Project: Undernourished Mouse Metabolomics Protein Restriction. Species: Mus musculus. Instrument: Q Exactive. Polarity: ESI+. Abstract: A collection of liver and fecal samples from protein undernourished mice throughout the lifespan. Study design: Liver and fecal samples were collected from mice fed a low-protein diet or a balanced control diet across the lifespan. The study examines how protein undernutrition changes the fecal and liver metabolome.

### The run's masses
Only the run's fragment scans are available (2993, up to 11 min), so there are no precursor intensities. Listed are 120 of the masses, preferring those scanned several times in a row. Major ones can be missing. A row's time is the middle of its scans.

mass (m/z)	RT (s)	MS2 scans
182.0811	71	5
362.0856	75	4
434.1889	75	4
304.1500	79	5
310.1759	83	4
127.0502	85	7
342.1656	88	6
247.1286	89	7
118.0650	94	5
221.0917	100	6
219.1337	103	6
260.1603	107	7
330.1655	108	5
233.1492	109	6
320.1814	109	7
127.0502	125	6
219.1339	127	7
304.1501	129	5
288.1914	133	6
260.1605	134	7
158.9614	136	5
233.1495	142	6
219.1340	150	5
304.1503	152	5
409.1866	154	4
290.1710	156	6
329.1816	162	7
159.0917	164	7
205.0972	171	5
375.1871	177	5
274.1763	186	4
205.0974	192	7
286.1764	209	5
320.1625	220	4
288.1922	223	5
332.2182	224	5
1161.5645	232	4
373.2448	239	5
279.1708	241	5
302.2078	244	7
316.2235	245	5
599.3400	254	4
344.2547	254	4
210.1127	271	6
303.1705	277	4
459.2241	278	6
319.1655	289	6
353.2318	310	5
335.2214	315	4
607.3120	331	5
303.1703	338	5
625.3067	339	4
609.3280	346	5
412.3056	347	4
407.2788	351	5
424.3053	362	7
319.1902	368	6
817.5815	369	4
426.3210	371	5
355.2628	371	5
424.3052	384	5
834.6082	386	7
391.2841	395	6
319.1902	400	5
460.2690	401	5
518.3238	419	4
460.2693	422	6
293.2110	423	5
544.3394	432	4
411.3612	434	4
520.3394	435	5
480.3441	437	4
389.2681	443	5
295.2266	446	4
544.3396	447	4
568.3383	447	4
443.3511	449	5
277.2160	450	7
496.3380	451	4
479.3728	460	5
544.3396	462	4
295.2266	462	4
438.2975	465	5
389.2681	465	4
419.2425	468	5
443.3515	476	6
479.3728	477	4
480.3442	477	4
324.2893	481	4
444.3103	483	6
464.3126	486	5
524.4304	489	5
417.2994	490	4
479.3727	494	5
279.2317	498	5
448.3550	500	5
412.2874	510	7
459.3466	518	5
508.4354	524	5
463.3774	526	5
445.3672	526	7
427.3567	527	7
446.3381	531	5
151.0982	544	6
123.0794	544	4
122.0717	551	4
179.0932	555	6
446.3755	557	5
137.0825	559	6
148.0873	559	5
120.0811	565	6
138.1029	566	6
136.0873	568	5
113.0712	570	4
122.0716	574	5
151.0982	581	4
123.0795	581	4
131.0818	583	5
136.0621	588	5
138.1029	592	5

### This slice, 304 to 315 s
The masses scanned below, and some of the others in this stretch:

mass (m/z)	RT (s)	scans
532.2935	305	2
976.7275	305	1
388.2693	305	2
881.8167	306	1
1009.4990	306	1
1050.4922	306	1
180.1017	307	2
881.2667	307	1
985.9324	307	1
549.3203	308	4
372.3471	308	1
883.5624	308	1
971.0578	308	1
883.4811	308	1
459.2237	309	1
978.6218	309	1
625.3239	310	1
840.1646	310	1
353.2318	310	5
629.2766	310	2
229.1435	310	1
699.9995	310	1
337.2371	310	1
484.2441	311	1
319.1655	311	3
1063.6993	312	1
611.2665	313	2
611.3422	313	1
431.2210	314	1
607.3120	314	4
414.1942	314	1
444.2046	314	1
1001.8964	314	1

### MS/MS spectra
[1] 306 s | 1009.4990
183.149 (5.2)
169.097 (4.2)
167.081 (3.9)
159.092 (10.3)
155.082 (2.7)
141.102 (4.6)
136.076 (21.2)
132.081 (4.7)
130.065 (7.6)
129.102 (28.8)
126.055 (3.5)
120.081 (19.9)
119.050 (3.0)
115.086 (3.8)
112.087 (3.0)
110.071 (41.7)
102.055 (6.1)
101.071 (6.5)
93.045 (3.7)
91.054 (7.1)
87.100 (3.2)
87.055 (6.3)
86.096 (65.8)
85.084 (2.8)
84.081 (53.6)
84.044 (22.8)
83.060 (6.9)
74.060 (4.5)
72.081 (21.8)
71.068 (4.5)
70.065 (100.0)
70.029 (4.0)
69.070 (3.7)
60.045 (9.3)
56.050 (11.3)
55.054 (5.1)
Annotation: By mass alone: 159.092 C10H11N2+, 136.076 C8H10NO+, 130.065 C9H8N+, 129.102 C6H13N2O+, 120.081 C8H10N+, 110.071 C5H8N3+, 102.055 C4H8NO2+, 101.071 C4H9N2O+, 91.054 C7H7+, 87.055 C3H7N2O+, 86.096 C5H12N+, 84.081 C5H10N+, 84.044 C4H6NO+, 83.060 C4H7N2+, 72.081 C4H10N+, 70.065 C4H8N+, 60.045 C2H6NO+, 56.050 C3H6N+, 55.054 C4H7+. Possible markers: 136.076 (tyrosine immonium), 120.081 (phenylalanine immonium), 110.071 (histidine immonium).

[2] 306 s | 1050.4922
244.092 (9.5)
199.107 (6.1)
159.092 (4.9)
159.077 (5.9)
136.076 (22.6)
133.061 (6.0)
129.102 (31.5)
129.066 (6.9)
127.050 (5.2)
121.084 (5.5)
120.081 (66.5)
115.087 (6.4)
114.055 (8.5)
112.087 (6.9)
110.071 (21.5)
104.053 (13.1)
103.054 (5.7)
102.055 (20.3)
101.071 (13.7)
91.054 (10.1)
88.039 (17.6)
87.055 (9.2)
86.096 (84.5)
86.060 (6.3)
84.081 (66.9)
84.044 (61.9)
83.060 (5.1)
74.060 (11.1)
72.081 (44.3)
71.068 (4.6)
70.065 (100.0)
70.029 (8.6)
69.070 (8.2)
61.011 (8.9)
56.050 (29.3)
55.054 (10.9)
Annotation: By mass alone: 159.077 C6H11N2O3+, 136.076 C8H10NO+, 129.102 C6H13N2O+, 129.066 C5H9N2O2+, 127.050 C5H7N2O2+, 120.081 C8H10N+, 115.087 C5H11N2O+, 114.055 C5H8NO2+, 112.087 C5H10N3+, 110.071 C5H8N3+, 103.054 C8H7+, 102.055 C4H8NO2+, 101.071 C4H9N2O+, 91.054 C7H7+, 88.039 C3H6NO2+, 87.055 C3H7N2O+, 86.096 C5H12N+, 86.060 C4H8NO+, 84.081 C5H10N+, 84.044 C4H6NO+, 83.060 C4H7N2+, 74.060 C3H8NO+, 72.081 C4H10N+, 70.065 C4H8N+, 70.029 C3H4NO+, 69.070 C5H9+, 56.050 C3H6N+, 55.054 C4H7+. Possible markers: 136.076 (tyrosine immonium), 120.081 (phenylalanine immonium), 110.071 (histidine immonium).

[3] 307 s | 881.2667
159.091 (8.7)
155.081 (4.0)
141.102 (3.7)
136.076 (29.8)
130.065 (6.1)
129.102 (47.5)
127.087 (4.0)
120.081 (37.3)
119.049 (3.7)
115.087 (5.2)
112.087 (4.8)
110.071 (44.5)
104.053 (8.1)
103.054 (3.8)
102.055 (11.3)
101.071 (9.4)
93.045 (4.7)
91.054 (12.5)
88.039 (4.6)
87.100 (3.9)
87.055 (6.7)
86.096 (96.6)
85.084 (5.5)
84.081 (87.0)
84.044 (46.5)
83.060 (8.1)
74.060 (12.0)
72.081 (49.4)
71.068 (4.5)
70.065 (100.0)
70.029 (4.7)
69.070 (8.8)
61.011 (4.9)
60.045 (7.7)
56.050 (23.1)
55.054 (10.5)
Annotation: By mass alone: 159.091 C10H11N2+, 136.076 C8H10NO+, 130.065 C9H8N+, 129.102 C6H13N2O+, 120.081 C8H10N+, 115.087 C5H11N2O+, 110.071 C5H8N3+, 102.055 C4H8NO2+, 101.071 C4H9N2O+, 91.054 C7H7+, 87.055 C3H7N2O+, 86.096 C5H12N+, 84.081 C5H10N+, 84.044 C4H6NO+, 83.060 C4H7N2+, 74.060 C3H8NO+, 72.081 C4H10N+, 70.065 C4H8N+, 69.070 C5H9+, 60.045 C2H6NO+, 56.050 C3H6N+, 55.054 C4H7+. Possible markers: 136.076 (tyrosine immonium), 120.081 (phenylalanine immonium), 110.071 (histidine immonium).

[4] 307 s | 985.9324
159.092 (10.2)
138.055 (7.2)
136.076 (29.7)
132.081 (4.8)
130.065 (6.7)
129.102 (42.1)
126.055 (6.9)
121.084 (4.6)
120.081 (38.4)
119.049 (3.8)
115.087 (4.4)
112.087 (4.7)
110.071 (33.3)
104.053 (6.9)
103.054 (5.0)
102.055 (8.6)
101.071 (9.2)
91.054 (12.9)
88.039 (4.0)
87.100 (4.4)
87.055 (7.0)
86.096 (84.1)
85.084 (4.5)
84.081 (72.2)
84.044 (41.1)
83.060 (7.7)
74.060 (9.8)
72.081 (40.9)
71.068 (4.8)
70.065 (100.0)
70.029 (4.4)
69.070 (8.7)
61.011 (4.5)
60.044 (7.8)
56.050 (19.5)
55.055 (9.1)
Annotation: By mass alone: 159.092 C10H11N2+, 138.055 C7H8NO2+, 136.076 C8H10NO+, 130.065 C9H8N+, 129.102 C6H13N2O+, 126.055 C6H8NO2+, 120.081 C8H10N+, 110.071 C5H8N3+, 103.054 C8H7+, 102.055 C4H8NO2+, 101.071 C4H9N2O+, 91.054 C7H7+, 87.055 C3H7N2O+, 86.096 C5H12N+, 84.081 C5H10N+, 84.044 C4H6NO+, 83.060 C4H7N2+, 74.060 C3H8NO+, 72.081 C4H10N+, 70.065 C4H8N+, 69.070 C5H9+, 60.044 C2H6NO+, 56.050 C3H6N+, 55.055 C4H7+. Possible markers: 136.076 (tyrosine immonium), 120.081 (phenylalanine immonium), 110.071 (histidine immonium).

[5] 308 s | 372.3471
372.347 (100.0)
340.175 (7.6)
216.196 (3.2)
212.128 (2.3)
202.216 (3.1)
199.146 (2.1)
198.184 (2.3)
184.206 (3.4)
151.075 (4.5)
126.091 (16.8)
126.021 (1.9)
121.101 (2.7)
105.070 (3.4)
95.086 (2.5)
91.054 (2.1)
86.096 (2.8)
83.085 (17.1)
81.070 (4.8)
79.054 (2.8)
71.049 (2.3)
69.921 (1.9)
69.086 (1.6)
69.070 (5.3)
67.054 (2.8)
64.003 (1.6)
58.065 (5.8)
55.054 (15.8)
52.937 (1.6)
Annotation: C22H46NO3+; most likely C22H46NO3 as [M]+. No structure assigned. (p = 0.75).
Chance of each structure for C22H46NO3 [M]+: C[N+](C)(CCCCCCCCCCO)CCCCCCCCCC(=O)O (in silico) 0.17; none of these 0.83
Annotated peaks: 55.054 C4H7+; 58.065 C3H8N+; 67.054 C5H7+; 69.070 C5H9+; 71.049 C4H7O+; 79.054 C6H7+; 81.070 C6H9+; 83.085 C6H11+; 86.096 C5H12N+; 91.054 C7H7+; 95.086 C7H11+; 105.070 C8H9+; 121.101 C9H13+; 126.091 C7H12NO+; 184.206 C12H26N+; 198.184 C12H24NO+; 202.216 C12H28NO+; 216.196 C12H26NO2+; 372.347 precursor

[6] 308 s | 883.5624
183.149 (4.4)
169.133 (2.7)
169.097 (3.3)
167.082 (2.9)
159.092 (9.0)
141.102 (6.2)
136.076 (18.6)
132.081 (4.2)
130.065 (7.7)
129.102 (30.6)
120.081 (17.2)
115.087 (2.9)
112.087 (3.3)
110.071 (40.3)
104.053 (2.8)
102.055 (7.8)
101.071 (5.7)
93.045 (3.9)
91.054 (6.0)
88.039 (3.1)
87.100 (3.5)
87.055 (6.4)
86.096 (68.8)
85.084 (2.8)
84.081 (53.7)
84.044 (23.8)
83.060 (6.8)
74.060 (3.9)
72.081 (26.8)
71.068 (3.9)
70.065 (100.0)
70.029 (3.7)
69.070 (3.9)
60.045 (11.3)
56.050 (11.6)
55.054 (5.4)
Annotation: By mass alone: 159.092 C10H11N2+, 141.102 C7H13N2O+, 136.076 C8H10NO+, 130.065 C9H8N+, 129.102 C6H13N2O+, 120.081 C8H10N+, 110.071 C5H8N3+, 102.055 C4H8NO2+, 101.071 C4H9N2O+, 91.054 C7H7+, 87.055 C3H7N2O+, 86.096 C5H12N+, 84.081 C5H10N+, 84.044 C4H6NO+, 83.060 C4H7N2+, 72.081 C4H10N+, 70.065 C4H8N+, 60.045 C2H6NO+, 56.050 C3H6N+, 55.054 C4H7+. Possible markers: 136.076 (tyrosine immonium), 120.081 (phenylalanine immonium), 110.071 (histidine immonium).

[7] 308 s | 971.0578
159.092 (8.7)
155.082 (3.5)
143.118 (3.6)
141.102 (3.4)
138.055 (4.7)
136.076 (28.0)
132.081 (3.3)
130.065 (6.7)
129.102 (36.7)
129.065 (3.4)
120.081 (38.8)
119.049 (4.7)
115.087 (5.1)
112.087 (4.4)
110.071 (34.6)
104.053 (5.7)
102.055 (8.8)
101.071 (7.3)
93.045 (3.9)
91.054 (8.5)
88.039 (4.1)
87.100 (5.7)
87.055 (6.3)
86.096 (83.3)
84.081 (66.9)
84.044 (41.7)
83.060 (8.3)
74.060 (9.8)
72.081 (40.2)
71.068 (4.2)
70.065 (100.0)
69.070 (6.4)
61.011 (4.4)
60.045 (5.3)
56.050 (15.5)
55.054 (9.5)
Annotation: By mass alone: 159.092 C10H11N2+, 136.076 C8H10NO+, 130.065 C9H8N+, 129.102 C6H13N2O+, 120.081 C8H10N+, 115.087 C5H11N2O+, 110.071 C5H8N3+, 102.055 C4H8NO2+, 101.071 C4H9N2O+, 91.054 C7H7+, 87.055 C3H7N2O+, 86.096 C5H12N+, 84.081 C5H10N+, 84.044 C4H6NO+, 83.060 C4H7N2+, 74.060 C3H8NO+, 72.081 C4H10N+, 70.065 C4H8N+, 69.070 C5H9+, 60.045 C2H6NO+, 56.050 C3H6N+, 55.054 C4H7+. Possible markers: 136.076 (tyrosine immonium), 120.081 (phenylalanine immonium), 110.071 (histidine immonium).

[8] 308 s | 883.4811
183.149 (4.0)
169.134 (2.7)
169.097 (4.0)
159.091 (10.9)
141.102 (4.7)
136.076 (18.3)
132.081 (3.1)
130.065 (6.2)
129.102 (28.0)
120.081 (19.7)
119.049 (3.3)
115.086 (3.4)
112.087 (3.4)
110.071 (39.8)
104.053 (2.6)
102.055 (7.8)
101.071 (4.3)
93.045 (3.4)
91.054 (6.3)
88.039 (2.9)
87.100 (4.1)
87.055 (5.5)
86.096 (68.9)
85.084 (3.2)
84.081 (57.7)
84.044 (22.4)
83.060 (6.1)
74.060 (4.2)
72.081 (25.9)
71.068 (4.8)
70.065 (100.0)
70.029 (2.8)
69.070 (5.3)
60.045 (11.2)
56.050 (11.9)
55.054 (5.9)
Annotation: By mass alone: 159.091 C10H11N2+, 136.076 C8H10NO+, 130.065 C9H8N+, 129.102 C6H13N2O+, 120.081 C8H10N+, 110.071 C5H8N3+, 102.055 C4H8NO2+, 91.054 C7H7+, 87.055 C3H7N2O+, 86.096 C5H12N+, 84.081 C5H10N+, 84.044 C4H6NO+, 83.060 C4H7N2+, 72.081 C4H10N+, 70.065 C4H8N+, 69.070 C5H9+, 60.045 C2H6NO+, 56.050 C3H6N+, 55.054 C4H7+. Possible markers: 136.076 (tyrosine immonium), 120.081 (phenylalanine immonium), 110.071 (histidine immonium).

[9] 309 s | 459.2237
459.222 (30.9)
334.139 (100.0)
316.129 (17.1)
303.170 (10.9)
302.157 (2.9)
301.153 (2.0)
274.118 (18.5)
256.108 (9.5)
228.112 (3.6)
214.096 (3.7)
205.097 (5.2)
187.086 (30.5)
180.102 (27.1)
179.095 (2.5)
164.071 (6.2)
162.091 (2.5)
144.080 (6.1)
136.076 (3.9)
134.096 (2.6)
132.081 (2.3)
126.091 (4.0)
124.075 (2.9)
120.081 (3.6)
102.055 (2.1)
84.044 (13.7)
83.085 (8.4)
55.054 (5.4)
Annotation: Best ion formula, uncertain: C23H31N4O6+. (p = 0.89).
Annotated peaks: 55.054 C4H7+; 83.085 C6H11+; 84.044 C4H6NO+; 144.080 C10H10N+; 164.071 C9H10NO2+; 180.102 C10H14NO2+; 187.086 C11H11N2O+; 205.097 C11H13N2O2+; 256.108 C14H14N3O2+; 274.118 C14H16N3O3+; 303.170 C17H23N2O3+; 316.129 C16H18N3O4+; 334.139 C16H20N3O5+; 459.222 precursor

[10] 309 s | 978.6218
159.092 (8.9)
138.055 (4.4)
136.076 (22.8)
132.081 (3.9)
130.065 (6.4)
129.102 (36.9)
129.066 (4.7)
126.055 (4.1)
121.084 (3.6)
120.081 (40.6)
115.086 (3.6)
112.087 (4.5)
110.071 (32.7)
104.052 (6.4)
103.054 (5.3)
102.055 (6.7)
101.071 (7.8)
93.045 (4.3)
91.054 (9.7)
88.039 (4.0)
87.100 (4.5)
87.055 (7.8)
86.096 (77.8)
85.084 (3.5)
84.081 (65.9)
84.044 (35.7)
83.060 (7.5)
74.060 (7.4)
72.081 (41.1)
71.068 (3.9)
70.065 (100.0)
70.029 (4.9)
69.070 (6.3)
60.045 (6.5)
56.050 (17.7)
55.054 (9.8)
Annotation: By mass alone: 159.092 C10H11N2+, 136.076 C8H10NO+, 130.065 C9H8N+, 129.102 C6H13N2O+, 120.081 C8H10N+, 110.071 C5H8N3+, 103.054 C8H7+, 102.055 C4H8NO2+, 101.071 C4H9N2O+, 91.054 C7H7+, 87.055 C3H7N2O+, 86.096 C5H12N+, 84.081 C5H10N+, 84.044 C4H6NO+, 83.060 C4H7N2+, 74.060 C3H8NO+, 72.081 C4H10N+, 70.065 C4H8N+, 69.070 C5H9+, 60.045 C2H6NO+, 56.050 C3H6N+, 55.054 C4H7+. Possible markers: 136.076 (tyrosine immonium), 120.081 (phenylalanine immonium), 110.071 (histidine immonium).

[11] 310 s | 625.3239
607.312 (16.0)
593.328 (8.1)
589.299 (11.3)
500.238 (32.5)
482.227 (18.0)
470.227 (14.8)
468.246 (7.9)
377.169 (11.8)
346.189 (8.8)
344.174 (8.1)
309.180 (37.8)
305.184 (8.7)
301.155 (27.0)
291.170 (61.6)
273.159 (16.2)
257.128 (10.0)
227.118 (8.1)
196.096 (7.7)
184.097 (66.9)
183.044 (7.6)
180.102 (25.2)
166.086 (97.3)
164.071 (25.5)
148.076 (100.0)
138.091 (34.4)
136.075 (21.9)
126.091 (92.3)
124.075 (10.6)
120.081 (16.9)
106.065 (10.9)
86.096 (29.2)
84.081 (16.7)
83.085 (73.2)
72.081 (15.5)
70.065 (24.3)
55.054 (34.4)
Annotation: Best ion formula, uncertain: C33H45N4O8+. (p = 0.74).
Annotated peaks: 55.054 C4H7+; 70.065 C4H8N+; 72.081 C4H10N+; 83.085 C6H11+; 84.081 C5H10N+; 86.096 C5H12N+; 106.065 C7H8N+; 120.081 C8H10N+; 124.075 C7H10NO+; 126.091 C7H12NO+; 136.075 C8H10NO+; 138.091 C8H12NO+; 148.076 C9H10NO+; 164.071 C9H10NO2+; 166.086 C9H12NO2+; 180.102 C10H14NO2+; 183.044 C12H7O2+; 184.097 C9H14NO3+; 196.096 C10H14NO3+; 227.118 C14H15N2O+; 257.128 C15H17N2O2+; 273.159 C16H21N2O2+; 291.170 C16H23N2O3+; 301.155 C17H21N2O3+; 309.180 C16H25N2O4+; 344.174 C22H22N3O+; 377.169 C19H25N2O6+; 470.227 C25H32N3O6+; 482.227 C26H32N3O6+; 500.238 C26H34N3O7+; 589.299 C33H41N4O6+ (loss of 2 H2O); 607.312 C33H43N4O7+ (loss of H2O)

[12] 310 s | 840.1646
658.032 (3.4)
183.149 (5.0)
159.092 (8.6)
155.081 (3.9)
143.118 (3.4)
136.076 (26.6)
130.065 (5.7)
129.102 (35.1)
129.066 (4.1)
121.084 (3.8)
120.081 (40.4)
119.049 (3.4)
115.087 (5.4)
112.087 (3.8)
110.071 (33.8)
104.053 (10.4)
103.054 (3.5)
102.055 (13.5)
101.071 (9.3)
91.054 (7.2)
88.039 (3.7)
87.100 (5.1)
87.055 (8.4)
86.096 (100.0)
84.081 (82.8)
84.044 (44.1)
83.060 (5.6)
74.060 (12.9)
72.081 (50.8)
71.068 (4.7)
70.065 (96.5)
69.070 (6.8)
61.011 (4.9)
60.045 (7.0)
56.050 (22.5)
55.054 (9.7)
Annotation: By mass alone: 159.092 C10H11N2+, 136.076 C8H10NO+, 130.065 C9H8N+, 129.102 C6H13N2O+, 120.081 C8H10N+, 115.087 C5H11N2O+, 110.071 C5H8N3+, 102.055 C4H8NO2+, 101.071 C4H9N2O+, 91.054 C7H7+, 87.055 C3H7N2O+, 86.096 C5H12N+, 84.081 C5H10N+, 84.044 C4H6NO+, 83.060 C4H7N2+, 74.060 C3H8NO+, 72.081 C4H10N+, 70.065 C4H8N+, 69.070 C5H9+, 60.045 C2H6NO+, 56.050 C3H6N+, 55.054 C4H7+. Possible markers: 136.076 (tyrosine immonium), 120.081 (phenylalanine immonium), 110.071 (histidine immonium).

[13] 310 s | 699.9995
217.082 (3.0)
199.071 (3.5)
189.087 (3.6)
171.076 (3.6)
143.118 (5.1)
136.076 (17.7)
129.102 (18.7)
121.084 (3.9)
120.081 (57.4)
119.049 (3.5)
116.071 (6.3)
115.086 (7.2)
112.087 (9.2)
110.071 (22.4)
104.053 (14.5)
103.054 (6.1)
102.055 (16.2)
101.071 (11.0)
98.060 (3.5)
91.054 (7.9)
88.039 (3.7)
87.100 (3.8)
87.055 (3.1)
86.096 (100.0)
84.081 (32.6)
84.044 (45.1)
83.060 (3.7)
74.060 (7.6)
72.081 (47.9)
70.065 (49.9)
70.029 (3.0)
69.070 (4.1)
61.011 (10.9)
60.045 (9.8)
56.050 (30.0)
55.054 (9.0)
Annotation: By mass alone: 143.118 C7H15N2O+, 136.076 C8H10NO+, 129.102 C6H13N2O+, 120.081 C8H10N+, 116.071 C5H10NO2+, 115.086 C5H11N2O+, 112.087 C5H10N3+, 110.071 C5H8N3+, 103.054 C8H7+, 102.055 C4H8NO2+, 101.071 C4H9N2O+, 91.054 C7H7+, 86.096 C5H12N+, 84.081 C5H10N+, 84.044 C4H6NO+, 74.060 C3H8NO+, 72.081 C4H10N+, 70.065 C4H8N+, 60.045 C2H6NO+, 56.050 C3H6N+, 55.054 C4H7+. Possible markers: 136.076 (tyrosine immonium), 120.081 (phenylalanine immonium), 110.071 (histidine immonium).

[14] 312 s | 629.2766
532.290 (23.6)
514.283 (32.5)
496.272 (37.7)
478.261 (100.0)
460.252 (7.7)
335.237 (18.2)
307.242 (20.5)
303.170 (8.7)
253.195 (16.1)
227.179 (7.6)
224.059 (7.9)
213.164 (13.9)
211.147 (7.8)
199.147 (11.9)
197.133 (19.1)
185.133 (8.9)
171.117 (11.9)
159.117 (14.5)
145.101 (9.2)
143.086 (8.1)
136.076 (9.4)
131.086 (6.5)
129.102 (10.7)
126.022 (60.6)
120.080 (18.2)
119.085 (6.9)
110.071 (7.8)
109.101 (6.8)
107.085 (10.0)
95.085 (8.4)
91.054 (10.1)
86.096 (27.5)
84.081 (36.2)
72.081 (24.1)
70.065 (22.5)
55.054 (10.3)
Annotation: C26H49N2O11S2+; most likely C26H45NO11S2 as [M+NH4]+. No structure assigned. A better scan would help confirm this. (p = 0.83).
Annotated peaks: 55.054 C4H7+; 70.065 C4H8N+; 72.081 C4H10N+; 84.081 C5H10N+; 86.096 C5H12N+; 91.054 C7H7+; 95.085 C7H11+; 107.085 C8H11+; 109.101 C8H13+; 119.085 C9H11+; 120.080 C8H10N+; 126.022 C2H8NO3S+; 129.102 C6H13N2O+; 131.086 C10H11+; 136.076 C8H10NO+; 143.086 C11H11+; 145.101 C11H13+; 159.117 C12H15+; 171.117 C13H15+; 185.133 C14H17+; 197.133 C15H17+; 199.147 C15H19+; 211.147 C16H19+; 213.164 C16H21+; 224.059 C7H14NO5S+; 227.179 C17H23+; 253.195 C19H25+; 303.170 C17H23N2O3+; 460.252 C22H38NO9+

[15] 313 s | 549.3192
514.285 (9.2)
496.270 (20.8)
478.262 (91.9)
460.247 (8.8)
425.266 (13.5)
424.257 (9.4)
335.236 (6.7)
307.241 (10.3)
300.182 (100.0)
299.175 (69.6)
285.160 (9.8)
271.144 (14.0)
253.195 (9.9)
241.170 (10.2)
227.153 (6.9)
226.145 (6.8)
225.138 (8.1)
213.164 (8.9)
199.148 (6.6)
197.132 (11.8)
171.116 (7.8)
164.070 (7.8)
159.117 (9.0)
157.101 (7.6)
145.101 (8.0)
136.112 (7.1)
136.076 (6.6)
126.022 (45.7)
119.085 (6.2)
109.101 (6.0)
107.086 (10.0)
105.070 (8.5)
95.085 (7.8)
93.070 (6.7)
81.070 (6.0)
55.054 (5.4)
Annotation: C26H49N2O8S+; most likely C26H45NO8S as [M+NH4]+. No structure assigned. (p = 0.90).
Chance of each structure for C26H45NO8S [M+NH4]+: CC(CC(O)C(=O)NCCS(=O)(=O)O)C1CCC2C3C(O)CC4CC(O)CCC4(C)C3CC(O)C12C 0.23; CC(CC(O)C(=O)NCCS(=O)(=O)O)C1CC(O)C2C3C(O)CC4CC(O)CCC4(C)C3CCC12C 0.07; none of these 0.70
Annotated peaks: 55.054 C4H7+; 81.070 C6H9+; 93.070 C7H9+; 95.085 C7H11+; 105.070 C8H9+; 107.086 C8H11+; 109.101 C8H13+; 119.085 C9H11+; 126.022 C2H8NO3S+; 136.076 C8H10NO+; 136.112 C9H14N+; 145.101 C11H13+; 157.101 C12H13+; 159.117 C12H15+; 164.070 C9H10NO2+; 171.116 C13H15+; 197.132 C15H17+; 199.148 C15H19+; 213.164 C16H21+; 225.138 C15H17N2+; 227.153 C15H19N2+; 241.170 C16H21N2+; 253.195 C19H25+; 271.144 C16H19N2O2+; 285.160 C17H21N2O2+; 299.175 C18H23N2O2+; 300.182 C18H24N2O2+•; 478.262 C26H40NO5S+; 496.270 C26H42NO6S+ (loss of 2 H2O + NH3); 514.285 C26H44NO7S+ (loss of H2O + NH3)

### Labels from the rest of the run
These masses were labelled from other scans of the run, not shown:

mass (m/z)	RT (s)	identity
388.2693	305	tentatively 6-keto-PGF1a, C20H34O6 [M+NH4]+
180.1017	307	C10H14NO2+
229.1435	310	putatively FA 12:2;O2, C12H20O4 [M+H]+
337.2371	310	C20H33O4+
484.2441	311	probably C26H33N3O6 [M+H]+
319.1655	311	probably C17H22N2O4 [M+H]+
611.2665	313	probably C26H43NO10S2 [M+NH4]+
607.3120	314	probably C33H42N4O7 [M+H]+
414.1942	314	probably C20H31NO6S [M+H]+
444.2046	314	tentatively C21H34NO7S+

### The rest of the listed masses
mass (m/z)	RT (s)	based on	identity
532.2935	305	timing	probably [M+H]+ of the molecule that gives 549.3203 (C26H45NO8S)
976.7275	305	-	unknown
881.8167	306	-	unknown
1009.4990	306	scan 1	unknown
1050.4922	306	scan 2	unknown
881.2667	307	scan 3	unknown
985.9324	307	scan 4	unknown
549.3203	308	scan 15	probably C26H45NO8S [M+NH4]+
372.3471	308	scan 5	probably C22H46NO3 [M]+
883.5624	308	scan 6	unknown
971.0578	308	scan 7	unknown
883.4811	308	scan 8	unknown
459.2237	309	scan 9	tentatively C23H31N4O6+
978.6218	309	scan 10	unknown
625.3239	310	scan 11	tentatively C33H45N4O8+
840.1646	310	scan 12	unknown
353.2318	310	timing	probably [M+H-H2O]+ of the molecule that gives 388.2693 (tentatively 6-keto-PGF1a)
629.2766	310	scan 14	probably C26H45NO11S2 [M+NH4]+
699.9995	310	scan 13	unknown
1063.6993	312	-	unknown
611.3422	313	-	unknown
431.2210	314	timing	probably [M+NH4]+ of the molecule that gives 414.1942 (C20H31NO6S)
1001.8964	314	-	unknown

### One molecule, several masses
- At 305 s, 2 masses probably come from one molecule, tentatively 6-keto-PGF1a (C20H34O6): 388.2693 [M+NH4]+ and 353.2318 [M+H-H2O]+.
- At 308 s, 2 masses probably come from one molecule, C26H45NO8S: 549.3203 [M+NH4]+ and 532.2935 [M+H]+.
- At 314 s, 2 masses probably come from one molecule, C20H31NO6S: 414.1942 [M+H]+ and 431.2210 [M+NH4]+.